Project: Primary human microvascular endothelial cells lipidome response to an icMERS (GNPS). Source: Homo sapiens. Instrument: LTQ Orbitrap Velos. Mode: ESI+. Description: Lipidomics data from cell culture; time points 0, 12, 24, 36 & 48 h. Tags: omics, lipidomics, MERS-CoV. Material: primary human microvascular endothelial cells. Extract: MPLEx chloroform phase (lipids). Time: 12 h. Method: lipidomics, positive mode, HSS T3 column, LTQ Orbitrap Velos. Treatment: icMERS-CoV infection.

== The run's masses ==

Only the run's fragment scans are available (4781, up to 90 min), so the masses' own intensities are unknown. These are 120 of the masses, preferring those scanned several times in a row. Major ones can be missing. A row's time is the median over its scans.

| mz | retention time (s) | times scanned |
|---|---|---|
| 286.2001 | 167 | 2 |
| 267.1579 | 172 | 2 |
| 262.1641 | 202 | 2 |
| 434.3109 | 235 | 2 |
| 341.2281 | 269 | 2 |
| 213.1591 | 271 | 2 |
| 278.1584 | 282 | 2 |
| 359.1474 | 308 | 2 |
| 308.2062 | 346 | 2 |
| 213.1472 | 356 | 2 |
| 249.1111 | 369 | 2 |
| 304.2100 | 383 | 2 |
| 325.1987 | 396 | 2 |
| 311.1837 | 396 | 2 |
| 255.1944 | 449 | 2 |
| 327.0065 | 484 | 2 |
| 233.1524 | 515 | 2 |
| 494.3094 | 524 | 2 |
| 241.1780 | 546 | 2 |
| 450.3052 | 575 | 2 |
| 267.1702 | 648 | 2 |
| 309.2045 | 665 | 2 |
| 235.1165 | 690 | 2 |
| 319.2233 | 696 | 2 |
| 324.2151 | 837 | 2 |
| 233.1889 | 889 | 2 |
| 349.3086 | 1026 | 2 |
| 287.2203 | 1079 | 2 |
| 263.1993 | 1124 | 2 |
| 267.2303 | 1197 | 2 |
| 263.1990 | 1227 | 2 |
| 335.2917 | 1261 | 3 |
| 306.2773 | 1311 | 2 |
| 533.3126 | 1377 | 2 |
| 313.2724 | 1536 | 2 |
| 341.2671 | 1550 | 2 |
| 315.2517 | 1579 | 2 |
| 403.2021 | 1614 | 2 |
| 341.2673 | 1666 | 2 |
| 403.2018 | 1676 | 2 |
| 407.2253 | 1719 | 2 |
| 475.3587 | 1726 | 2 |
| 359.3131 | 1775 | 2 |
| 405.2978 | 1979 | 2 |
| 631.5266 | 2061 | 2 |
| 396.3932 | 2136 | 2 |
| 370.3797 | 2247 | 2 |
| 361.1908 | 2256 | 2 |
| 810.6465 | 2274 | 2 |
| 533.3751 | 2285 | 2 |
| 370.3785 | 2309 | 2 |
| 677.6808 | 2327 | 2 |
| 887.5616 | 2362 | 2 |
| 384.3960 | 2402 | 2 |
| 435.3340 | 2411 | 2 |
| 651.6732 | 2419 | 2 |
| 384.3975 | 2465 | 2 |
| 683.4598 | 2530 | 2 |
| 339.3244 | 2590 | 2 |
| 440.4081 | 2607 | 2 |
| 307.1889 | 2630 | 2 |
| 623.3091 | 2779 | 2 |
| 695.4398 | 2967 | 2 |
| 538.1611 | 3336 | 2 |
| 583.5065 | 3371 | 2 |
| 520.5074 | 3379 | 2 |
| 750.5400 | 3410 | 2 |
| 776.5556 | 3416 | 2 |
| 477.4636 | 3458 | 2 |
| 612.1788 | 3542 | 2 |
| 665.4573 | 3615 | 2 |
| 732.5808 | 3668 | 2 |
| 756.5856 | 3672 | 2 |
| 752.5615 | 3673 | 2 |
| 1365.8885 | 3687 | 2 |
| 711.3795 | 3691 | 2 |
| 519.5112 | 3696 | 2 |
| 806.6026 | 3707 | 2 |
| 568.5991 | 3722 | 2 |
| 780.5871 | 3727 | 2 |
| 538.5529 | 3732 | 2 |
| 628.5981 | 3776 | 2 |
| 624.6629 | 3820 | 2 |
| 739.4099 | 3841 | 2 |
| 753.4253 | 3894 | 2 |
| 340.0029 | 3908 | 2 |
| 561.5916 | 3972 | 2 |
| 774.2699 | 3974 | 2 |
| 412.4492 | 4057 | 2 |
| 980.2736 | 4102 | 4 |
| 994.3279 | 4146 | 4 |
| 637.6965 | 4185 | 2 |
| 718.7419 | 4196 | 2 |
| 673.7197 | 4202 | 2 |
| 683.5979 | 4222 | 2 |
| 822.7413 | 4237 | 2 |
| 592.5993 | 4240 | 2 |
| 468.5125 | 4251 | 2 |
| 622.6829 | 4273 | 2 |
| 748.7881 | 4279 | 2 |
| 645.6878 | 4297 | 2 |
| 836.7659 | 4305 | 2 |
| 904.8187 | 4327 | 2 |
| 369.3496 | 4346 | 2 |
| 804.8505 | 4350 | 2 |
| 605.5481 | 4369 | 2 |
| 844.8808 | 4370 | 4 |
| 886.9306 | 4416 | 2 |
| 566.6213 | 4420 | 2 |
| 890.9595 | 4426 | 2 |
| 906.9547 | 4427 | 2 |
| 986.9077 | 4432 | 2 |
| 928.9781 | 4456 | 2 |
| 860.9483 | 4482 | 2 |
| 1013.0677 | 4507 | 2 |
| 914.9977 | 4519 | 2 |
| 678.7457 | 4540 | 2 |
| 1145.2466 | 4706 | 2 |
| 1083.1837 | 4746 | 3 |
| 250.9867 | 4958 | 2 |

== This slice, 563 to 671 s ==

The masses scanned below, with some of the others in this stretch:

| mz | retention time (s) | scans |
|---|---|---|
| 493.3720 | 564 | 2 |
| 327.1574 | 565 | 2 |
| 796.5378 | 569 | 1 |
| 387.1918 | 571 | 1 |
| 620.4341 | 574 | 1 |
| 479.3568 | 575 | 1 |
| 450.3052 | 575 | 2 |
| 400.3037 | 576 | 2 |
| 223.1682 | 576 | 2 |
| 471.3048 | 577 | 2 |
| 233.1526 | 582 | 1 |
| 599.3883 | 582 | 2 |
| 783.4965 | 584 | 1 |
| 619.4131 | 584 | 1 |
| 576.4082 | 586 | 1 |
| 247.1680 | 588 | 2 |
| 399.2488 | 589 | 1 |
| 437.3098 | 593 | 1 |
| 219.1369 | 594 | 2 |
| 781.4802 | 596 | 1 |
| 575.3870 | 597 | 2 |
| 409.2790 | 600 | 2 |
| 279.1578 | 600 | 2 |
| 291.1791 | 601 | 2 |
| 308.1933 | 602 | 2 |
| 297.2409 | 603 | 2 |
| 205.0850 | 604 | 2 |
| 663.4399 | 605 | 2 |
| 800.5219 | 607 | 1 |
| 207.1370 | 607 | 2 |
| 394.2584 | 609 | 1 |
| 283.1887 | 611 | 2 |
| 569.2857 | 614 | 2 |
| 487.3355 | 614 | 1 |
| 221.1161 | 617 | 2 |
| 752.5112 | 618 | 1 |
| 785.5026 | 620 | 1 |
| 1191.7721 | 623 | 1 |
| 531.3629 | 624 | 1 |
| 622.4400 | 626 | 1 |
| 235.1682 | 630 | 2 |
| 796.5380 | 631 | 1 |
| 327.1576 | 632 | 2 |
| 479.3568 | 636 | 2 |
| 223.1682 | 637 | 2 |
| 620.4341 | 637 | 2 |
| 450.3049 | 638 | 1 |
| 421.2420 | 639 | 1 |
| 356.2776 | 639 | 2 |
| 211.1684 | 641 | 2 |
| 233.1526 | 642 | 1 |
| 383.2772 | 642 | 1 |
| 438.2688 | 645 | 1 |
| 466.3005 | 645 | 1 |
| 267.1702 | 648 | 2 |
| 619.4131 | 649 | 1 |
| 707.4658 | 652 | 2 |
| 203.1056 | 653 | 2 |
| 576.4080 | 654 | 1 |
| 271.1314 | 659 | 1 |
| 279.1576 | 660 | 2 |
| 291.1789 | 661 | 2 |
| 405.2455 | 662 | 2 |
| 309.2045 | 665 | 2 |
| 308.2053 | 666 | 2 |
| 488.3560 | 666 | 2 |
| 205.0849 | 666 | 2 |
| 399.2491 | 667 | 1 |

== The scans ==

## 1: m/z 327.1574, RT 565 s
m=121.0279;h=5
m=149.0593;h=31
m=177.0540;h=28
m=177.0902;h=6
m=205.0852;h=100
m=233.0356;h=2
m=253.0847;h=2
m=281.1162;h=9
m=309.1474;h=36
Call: Ion formula C20H23O4+; adduct and structure open. Likely class: Organooxygen compounds.
Peak assignments: 121.0279 C7H5O2+ | 149.0593 C9H9O2+ | 177.0540 C10H9O3+ | 177.0902 C11H13O2+ | 205.0852 C12H13O3+ | 281.1162 C18H17O3+ (loss of C2H6O) | 309.1474 C20H21O3+ (loss of H2O)

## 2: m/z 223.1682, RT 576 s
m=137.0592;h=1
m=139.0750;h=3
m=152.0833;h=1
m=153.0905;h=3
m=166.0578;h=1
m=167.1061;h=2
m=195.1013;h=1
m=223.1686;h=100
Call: C14H23O2+; most likely C14H22O2 as [M+H]+. No structure assigned.
Peak assignments: 137.0592 C8H9O2+ (loss of C6H14) | 139.0750 C8H11O2+ (loss of C6H12) | 152.0833 C9H12O2+• | 153.0905 C9H13O2+ (loss of C5H10) | 167.1061 C10H15O2+ (loss of C4H8) | 223.1686 precursor

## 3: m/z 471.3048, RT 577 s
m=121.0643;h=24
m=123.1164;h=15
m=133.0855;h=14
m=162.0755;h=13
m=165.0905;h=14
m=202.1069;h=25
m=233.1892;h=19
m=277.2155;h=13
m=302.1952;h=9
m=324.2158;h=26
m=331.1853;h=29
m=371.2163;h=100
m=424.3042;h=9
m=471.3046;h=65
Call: Fragments with one fitting formula: 133.0855 C6H13O3+, 123.1164 C9H15+. Tentative formulas, best first: C24H43N2O7+, score 0.37.

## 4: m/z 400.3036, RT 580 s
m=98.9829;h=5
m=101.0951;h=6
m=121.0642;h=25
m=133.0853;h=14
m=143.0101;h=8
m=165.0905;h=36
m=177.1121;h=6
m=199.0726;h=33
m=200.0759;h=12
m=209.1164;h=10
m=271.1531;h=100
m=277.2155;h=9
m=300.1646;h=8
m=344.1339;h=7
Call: [M+NH4]+ of C22H38O5, probably Triton X-45(n=4), CC(C)(C)CC(C)(C)c1ccc(OCCOCCOCCOCCO)cc1.
Peak assignments: 101.0951 C6H13O+ | 121.0642 C8H9O+ | 165.0905 C10H13O2+ | 209.1164 C12H17O3+ | 271.1531 C14H23O5+ (piece *c1ccc(OCCOCCOCCOCCO)cc1)
Candidates for C22H38O5 [M+NH4]+, with the chance of each: 70% Triton X-45(n=4), CC(C)(C)CC(C)(C)c1ccc(OCCOCCOCCOCCO)cc1 | 30% none of these

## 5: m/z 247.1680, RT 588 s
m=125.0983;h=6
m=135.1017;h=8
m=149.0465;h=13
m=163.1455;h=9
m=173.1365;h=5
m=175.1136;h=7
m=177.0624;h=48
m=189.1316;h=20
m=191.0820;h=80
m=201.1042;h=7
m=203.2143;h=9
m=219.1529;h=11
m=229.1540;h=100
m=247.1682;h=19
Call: Ion formula C16H23O2+; adduct and structure open. This scan alone may not settle the call. Some main peaks are unassigned, so the spectrum may be mixed.

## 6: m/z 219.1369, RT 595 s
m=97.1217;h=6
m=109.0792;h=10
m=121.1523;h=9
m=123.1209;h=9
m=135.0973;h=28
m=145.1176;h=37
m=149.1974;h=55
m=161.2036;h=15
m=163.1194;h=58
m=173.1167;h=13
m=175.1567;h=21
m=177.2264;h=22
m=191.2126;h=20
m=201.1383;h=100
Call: Ion formula C14H19O2+; adduct and structure open. This scan alone may not settle the call. Some main peaks are unassigned, so the spectrum may be mixed.

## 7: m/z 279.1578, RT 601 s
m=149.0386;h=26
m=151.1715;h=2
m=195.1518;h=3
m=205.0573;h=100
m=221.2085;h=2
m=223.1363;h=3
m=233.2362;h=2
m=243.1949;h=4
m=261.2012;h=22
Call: Ion formula C16H23O4+; adduct and structure open. This scan alone may not settle the call. Some main peaks are unassigned, so the spectrum may be mixed.

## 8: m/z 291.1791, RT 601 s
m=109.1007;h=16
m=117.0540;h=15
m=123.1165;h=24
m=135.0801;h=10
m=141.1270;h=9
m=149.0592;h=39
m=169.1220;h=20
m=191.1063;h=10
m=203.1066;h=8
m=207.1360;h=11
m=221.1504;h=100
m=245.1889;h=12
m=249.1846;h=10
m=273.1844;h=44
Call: Fragments with one fitting formula: 169.1220 C10H17O2+, 141.1270 C9H17O+, 135.0801 C9H11O+, 123.1165 C9H15+, 117.0540 C5H9O3+, 109.1007 C8H13+.

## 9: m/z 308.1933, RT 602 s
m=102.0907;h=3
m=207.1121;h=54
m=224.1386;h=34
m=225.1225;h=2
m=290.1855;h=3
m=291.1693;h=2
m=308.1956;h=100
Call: C16H26N3O3+; most likely C16H25N3O3 as [M+H]+. No structure assigned.
Peak assignments: 102.0907 C5H12NO+ | 207.1121 C11H15N2O2+ | 224.1386 C11H18N3O2+ (loss of C5H8O) | 290.1855 C16H24N3O2+ (loss of H2O) | 291.1693 C16H23N2O3+ (loss of NH3) | 308.1956 precursor

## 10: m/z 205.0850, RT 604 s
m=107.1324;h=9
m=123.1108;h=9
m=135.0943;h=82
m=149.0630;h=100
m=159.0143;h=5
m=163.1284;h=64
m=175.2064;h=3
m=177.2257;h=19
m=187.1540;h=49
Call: Ion formula C12H13O3+; adduct and structure open. This scan alone may not settle the call. Some main peaks are unassigned, so the spectrum may be mixed.

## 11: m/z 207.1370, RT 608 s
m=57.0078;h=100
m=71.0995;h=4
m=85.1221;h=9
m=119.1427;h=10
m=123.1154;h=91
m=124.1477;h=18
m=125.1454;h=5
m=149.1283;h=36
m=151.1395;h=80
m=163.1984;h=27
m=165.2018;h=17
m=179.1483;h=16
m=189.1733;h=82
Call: Ion formula C13H19O2+; adduct and structure open. This scan alone may not settle the call. Some main peaks are unassigned, so the spectrum may be mixed.

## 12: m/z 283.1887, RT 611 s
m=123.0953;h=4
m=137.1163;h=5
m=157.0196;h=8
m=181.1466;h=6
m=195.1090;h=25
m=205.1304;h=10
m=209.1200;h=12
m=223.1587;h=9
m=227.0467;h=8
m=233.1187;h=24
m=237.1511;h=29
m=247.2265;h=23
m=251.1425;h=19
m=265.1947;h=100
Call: Ion formula probably C16H27O4+. This scan alone may not settle the call. Some main peaks are unassigned, so the spectrum may be mixed.

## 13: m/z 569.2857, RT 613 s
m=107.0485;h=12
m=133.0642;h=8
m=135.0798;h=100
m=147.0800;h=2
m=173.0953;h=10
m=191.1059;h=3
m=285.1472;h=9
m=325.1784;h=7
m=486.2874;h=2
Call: Tentatively CC(C)(c1ccc(O)cc1)c1ccc(OCC(O)COc2ccc(C(C)(C)c3ccc(OCC4CO4)cc3)cc2)cc1 or a related isomer (C36H40O6, [M+H]+).
Peak assignments: 107.0485 C7H7O+ | 133.0642 C9H9O+ | 135.0798 C9H11O+ | 173.0953 C12H13O+ | 285.1472 C18H21O3+ | 325.1784 C21H25O3+

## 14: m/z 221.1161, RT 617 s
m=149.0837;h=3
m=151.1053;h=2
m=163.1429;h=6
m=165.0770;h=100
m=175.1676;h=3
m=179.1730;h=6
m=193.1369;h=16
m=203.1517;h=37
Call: Ion formula C13H17O3+; adduct and structure open. This scan alone may not settle the call. Some main peaks are unassigned, so the spectrum may be mixed.

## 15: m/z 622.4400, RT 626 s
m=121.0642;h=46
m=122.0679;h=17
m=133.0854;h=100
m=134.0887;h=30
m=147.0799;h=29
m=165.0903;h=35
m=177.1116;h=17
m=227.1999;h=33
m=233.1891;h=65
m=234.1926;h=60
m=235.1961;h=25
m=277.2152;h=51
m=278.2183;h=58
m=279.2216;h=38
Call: Ion formula probably C32H62NO10+. What was isolated is the M+2 isotope of that ion.

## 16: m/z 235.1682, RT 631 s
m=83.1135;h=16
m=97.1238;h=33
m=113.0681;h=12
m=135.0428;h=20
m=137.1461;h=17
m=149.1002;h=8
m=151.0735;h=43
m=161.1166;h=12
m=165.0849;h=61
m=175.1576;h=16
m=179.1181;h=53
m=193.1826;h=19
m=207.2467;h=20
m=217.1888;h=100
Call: Ion formula C15H23O2+; adduct and structure open. This scan alone may not settle the call. Some main peaks are unassigned, so the spectrum may be mixed.

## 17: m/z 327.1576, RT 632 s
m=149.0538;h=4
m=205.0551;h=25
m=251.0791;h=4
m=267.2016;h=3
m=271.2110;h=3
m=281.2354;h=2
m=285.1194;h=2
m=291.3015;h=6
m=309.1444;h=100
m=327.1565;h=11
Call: Ion formula C20H23O4+; adduct and structure open. This scan alone may not settle the call.

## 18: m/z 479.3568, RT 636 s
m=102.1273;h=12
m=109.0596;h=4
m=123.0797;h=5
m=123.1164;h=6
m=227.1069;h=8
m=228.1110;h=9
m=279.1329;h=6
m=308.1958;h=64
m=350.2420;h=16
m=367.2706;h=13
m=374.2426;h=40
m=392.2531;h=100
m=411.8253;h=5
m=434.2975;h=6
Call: Fragments with one fitting formula: 123.1164 C9H15+, 102.1273 C6H16N+. Tentative formulas, best first: C26H47N4O4+, score 0.46.

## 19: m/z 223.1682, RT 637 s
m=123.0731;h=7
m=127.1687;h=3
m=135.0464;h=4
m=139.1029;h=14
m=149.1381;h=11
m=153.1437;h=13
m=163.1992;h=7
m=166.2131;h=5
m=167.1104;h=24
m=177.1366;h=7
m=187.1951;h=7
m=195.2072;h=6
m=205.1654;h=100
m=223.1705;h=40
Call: Ion formula probably C14H23O2+. This scan alone may not settle the call.

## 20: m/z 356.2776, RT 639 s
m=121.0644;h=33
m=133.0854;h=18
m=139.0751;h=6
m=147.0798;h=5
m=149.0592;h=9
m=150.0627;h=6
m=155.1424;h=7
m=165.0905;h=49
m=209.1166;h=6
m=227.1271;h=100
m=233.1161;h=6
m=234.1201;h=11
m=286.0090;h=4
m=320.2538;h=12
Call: Tentatively CC(C)(C)CC(C)(C)c1ccc(OCCOCCOCCO)cc1 (C20H34O4, [M+NH4]+).
Peak assignments: 121.0644 C8H9O+ | 139.0751 C8H11O2+ | 147.0798 C10H11O+ | 149.0592 C9H9O2+ | 155.1424 C10H19O+ | 165.0905 C10H13O2+ | 227.1271 C12H19O4+
Candidates for C20H34O4 [M+NH4]+, with the chance of each: 51% CC(C)(C)CC(C)(C)c1ccc(OCCOCCOCCO)cc1 | 6% CCCCCC(C)(C)c1ccc(OCCOCCOCCO)cc1 | 43% none of these

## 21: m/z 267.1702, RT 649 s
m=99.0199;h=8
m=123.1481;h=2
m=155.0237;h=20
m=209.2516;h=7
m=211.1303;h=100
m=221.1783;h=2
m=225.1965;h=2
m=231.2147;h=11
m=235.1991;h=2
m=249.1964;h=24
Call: Ion formula C12H28O4P+; adduct and structure open. This scan alone may not settle the call. Some main peaks are unassigned, so the spectrum may be mixed.

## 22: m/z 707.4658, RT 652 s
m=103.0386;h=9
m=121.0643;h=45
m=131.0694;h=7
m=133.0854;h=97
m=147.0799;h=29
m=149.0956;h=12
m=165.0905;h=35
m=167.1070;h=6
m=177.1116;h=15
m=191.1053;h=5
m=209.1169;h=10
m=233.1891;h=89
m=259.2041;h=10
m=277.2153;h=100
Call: Fragments with one fitting formula: 167.1070 C10H15O2+, 149.0956 C10H13O+, 103.0386 C4H7O3+. Tentative formulas, best first: C35H67N2O12+, score 0.15; C47H63O5+, score 0.14; C40H67O10+, score 0.08.

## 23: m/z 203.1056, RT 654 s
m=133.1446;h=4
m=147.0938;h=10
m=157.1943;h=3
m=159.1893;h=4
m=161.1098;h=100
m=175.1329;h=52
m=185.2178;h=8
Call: Ion formula C13H15O2+; adduct and structure open. This scan alone may not settle the call. Some main peaks are unassigned, so the spectrum may be mixed.

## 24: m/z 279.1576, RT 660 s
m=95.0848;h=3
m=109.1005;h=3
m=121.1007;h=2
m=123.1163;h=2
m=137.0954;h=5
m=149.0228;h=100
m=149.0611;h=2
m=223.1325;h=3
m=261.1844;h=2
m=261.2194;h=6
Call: C16H23O4+; most likely C16H22O4 as [M+H]+. No structure assigned.
Peak assignments: 137.0954 C9H13O+ | 149.0228 C8H5O3+

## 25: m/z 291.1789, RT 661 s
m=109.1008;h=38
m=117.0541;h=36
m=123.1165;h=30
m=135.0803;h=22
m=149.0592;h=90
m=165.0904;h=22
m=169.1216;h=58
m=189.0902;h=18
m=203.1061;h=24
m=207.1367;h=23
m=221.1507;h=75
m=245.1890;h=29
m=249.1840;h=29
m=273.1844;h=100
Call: Fragments with one fitting formula: 135.0803 C9H11O+, 123.1165 C9H15+, 117.0541 C5H9O3+, 109.1008 C8H13+.

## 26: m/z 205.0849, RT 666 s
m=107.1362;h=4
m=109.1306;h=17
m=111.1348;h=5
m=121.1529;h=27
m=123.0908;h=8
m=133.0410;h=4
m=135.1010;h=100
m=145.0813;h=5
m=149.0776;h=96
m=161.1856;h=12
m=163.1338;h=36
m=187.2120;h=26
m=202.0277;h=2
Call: Ion formula C12H13O3+; adduct and structure open. This scan alone may not settle the call. Some main peaks are unassigned, so the spectrum may be mixed.

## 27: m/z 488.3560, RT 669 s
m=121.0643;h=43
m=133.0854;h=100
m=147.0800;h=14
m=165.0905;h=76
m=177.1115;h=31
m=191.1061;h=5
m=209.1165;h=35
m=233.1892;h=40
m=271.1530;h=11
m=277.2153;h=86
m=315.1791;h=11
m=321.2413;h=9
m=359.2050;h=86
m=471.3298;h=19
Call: [M+NH4]+ of C26H46O7, probably CC(C)(C)CC(C)(C)c1ccc(OCCOCCOCCOCCOCCOCCO)cc1.
Peak assignments: 121.0643 C8H9O+ | 147.0800 C10H11O+ | 165.0905 C10H13O2+ | 191.1061 C12H15O2+ | 209.1165 C12H17O3+ | 233.1892 C16H25O+ (piece *CCOc1ccc(C(C)(C)CC(C)(C)C)cc1) | 271.1530 C14H23O5+ | 315.1791 C16H27O6+ | 359.2050 C18H31O7+ (piece *c1ccc(OCCOCCOCCOCCOCCOCCO)cc1) | 471.3298 C26H47O7+ (loss of NH3)
Candidates for C26H46O7 [M+NH4]+, with the chance of each: 73% CC(C)(C)CC(C)(C)c1ccc(OCCOCCOCCOCCOCCOCCO)cc1 | 27% none of these

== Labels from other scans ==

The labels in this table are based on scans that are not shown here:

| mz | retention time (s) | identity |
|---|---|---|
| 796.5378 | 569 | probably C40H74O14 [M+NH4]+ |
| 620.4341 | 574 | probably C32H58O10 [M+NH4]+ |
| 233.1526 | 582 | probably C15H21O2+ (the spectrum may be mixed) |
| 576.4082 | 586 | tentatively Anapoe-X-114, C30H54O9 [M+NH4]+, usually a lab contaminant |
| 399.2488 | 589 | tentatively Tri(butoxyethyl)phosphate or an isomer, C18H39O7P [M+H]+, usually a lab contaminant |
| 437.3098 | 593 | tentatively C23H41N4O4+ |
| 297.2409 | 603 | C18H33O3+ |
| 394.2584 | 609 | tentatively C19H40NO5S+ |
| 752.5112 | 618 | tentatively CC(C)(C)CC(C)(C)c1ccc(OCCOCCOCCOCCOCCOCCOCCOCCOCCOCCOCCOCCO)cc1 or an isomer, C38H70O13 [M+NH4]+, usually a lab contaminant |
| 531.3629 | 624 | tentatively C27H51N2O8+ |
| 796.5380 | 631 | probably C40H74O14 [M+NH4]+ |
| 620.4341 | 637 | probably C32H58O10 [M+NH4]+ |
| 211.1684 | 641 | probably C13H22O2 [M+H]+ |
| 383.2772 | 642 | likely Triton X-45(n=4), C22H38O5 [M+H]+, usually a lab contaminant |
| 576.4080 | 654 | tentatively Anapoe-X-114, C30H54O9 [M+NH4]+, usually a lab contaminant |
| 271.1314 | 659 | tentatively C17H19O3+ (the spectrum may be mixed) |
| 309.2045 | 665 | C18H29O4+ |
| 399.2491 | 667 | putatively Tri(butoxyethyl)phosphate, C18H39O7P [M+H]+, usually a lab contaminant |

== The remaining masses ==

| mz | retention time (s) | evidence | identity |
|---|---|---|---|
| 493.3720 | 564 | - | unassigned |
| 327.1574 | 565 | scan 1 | C20H23O4+ |
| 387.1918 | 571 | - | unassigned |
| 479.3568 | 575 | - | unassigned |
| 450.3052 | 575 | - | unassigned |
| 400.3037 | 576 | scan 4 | likely Triton X-45(n=4), C22H38O5 [M+NH4]+, usually a lab contaminant |
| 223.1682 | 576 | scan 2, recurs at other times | probably C14H22O2 [M+H]+ (perhaps background, or a peak's tail) |
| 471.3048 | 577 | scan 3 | unassigned |
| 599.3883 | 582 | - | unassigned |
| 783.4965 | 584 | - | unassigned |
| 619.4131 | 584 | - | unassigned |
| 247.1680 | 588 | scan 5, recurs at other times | probably C16H23O2+ (the spectrum may be mixed) (perhaps background, or a peak's tail) |
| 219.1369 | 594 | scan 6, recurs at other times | probably C14H19O2+ (the spectrum may be mixed) (perhaps background, or a peak's tail) |
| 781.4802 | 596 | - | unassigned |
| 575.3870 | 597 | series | likely a PEG-type polymer or detergent, in a series with steps of C2H4O |
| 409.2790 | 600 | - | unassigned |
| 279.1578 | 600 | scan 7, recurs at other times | probably C16H23O4+ (the spectrum may be mixed) (perhaps background, or a peak's tail) |
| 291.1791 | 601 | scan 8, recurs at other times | unassigned (perhaps background, or a peak's tail) |
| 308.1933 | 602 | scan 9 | probably C16H25N3O3 [M+H]+ |
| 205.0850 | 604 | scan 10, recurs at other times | probably C12H13O3+ (the spectrum may be mixed) (perhaps background, or a peak's tail) |
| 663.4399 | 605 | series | likely a PEG-type polymer or detergent, in a series with steps of C2H4O |
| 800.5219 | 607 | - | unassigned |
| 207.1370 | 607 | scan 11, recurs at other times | probably C13H19O2+ (the spectrum may be mixed) (perhaps background, or a peak's tail) |
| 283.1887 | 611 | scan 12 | tentatively C16H27O4+ (the spectrum may be mixed) |
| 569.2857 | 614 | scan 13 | tentatively CC(C)(c1ccc(O)cc1)c1ccc(OCC(O)COc2ccc(C(C)(C)c3ccc(OCC4CO4)cc3)cc2)cc1 or an isomer, C36H40O6 [M+H]+, usually a lab contaminant |
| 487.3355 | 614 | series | likely a PEG-type polymer or detergent, in a series with steps of C2H4O |
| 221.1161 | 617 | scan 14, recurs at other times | probably C13H17O3+ (the spectrum may be mixed) (perhaps background, or a peak's tail) |
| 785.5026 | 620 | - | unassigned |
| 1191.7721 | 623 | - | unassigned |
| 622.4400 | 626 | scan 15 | perhaps an isotope peak of C32H62NO10+ |
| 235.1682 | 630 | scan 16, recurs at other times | probably C15H23O2+ (the spectrum may be mixed) (perhaps background, or a peak's tail) |
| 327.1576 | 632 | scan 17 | probably C20H23O4+ |
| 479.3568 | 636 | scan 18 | unassigned |
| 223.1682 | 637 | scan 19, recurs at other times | tentatively C14H23O2+ (perhaps background, or a peak's tail) |
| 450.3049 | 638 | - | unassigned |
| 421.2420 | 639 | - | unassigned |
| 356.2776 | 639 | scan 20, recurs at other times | tentatively CC(C)(C)CC(C)(C)c1ccc(OCCOCCOCCO)cc1, C20H34O4 [M+NH4]+, usually a lab contaminant (perhaps background, or a peak's tail) |
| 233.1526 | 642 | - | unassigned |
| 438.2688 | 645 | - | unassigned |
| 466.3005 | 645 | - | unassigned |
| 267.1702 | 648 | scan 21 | probably C12H28O4P+ (the spectrum may be mixed) |
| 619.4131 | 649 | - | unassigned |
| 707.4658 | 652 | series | likely a PEG-type polymer or detergent, in a series with steps of C2H4O |
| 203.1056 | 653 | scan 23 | probably C13H15O2+ (the spectrum may be mixed) |
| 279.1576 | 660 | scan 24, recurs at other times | probably C16H22O4 [M+H]+ (perhaps background, or a peak's tail) |
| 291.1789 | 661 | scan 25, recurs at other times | unassigned (perhaps background, or a peak's tail) |
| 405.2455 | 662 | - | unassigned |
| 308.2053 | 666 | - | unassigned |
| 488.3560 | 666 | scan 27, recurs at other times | likely CC(C)(C)CC(C)(C)c1ccc(OCCOCCOCCOCCOCCOCCO)cc1, C26H46O7 [M+NH4]+, usually a lab contaminant (perhaps background, or a peak's tail) |
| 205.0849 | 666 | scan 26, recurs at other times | probably C12H13O3+ (the spectrum may be mixed) (perhaps background, or a peak's tail) |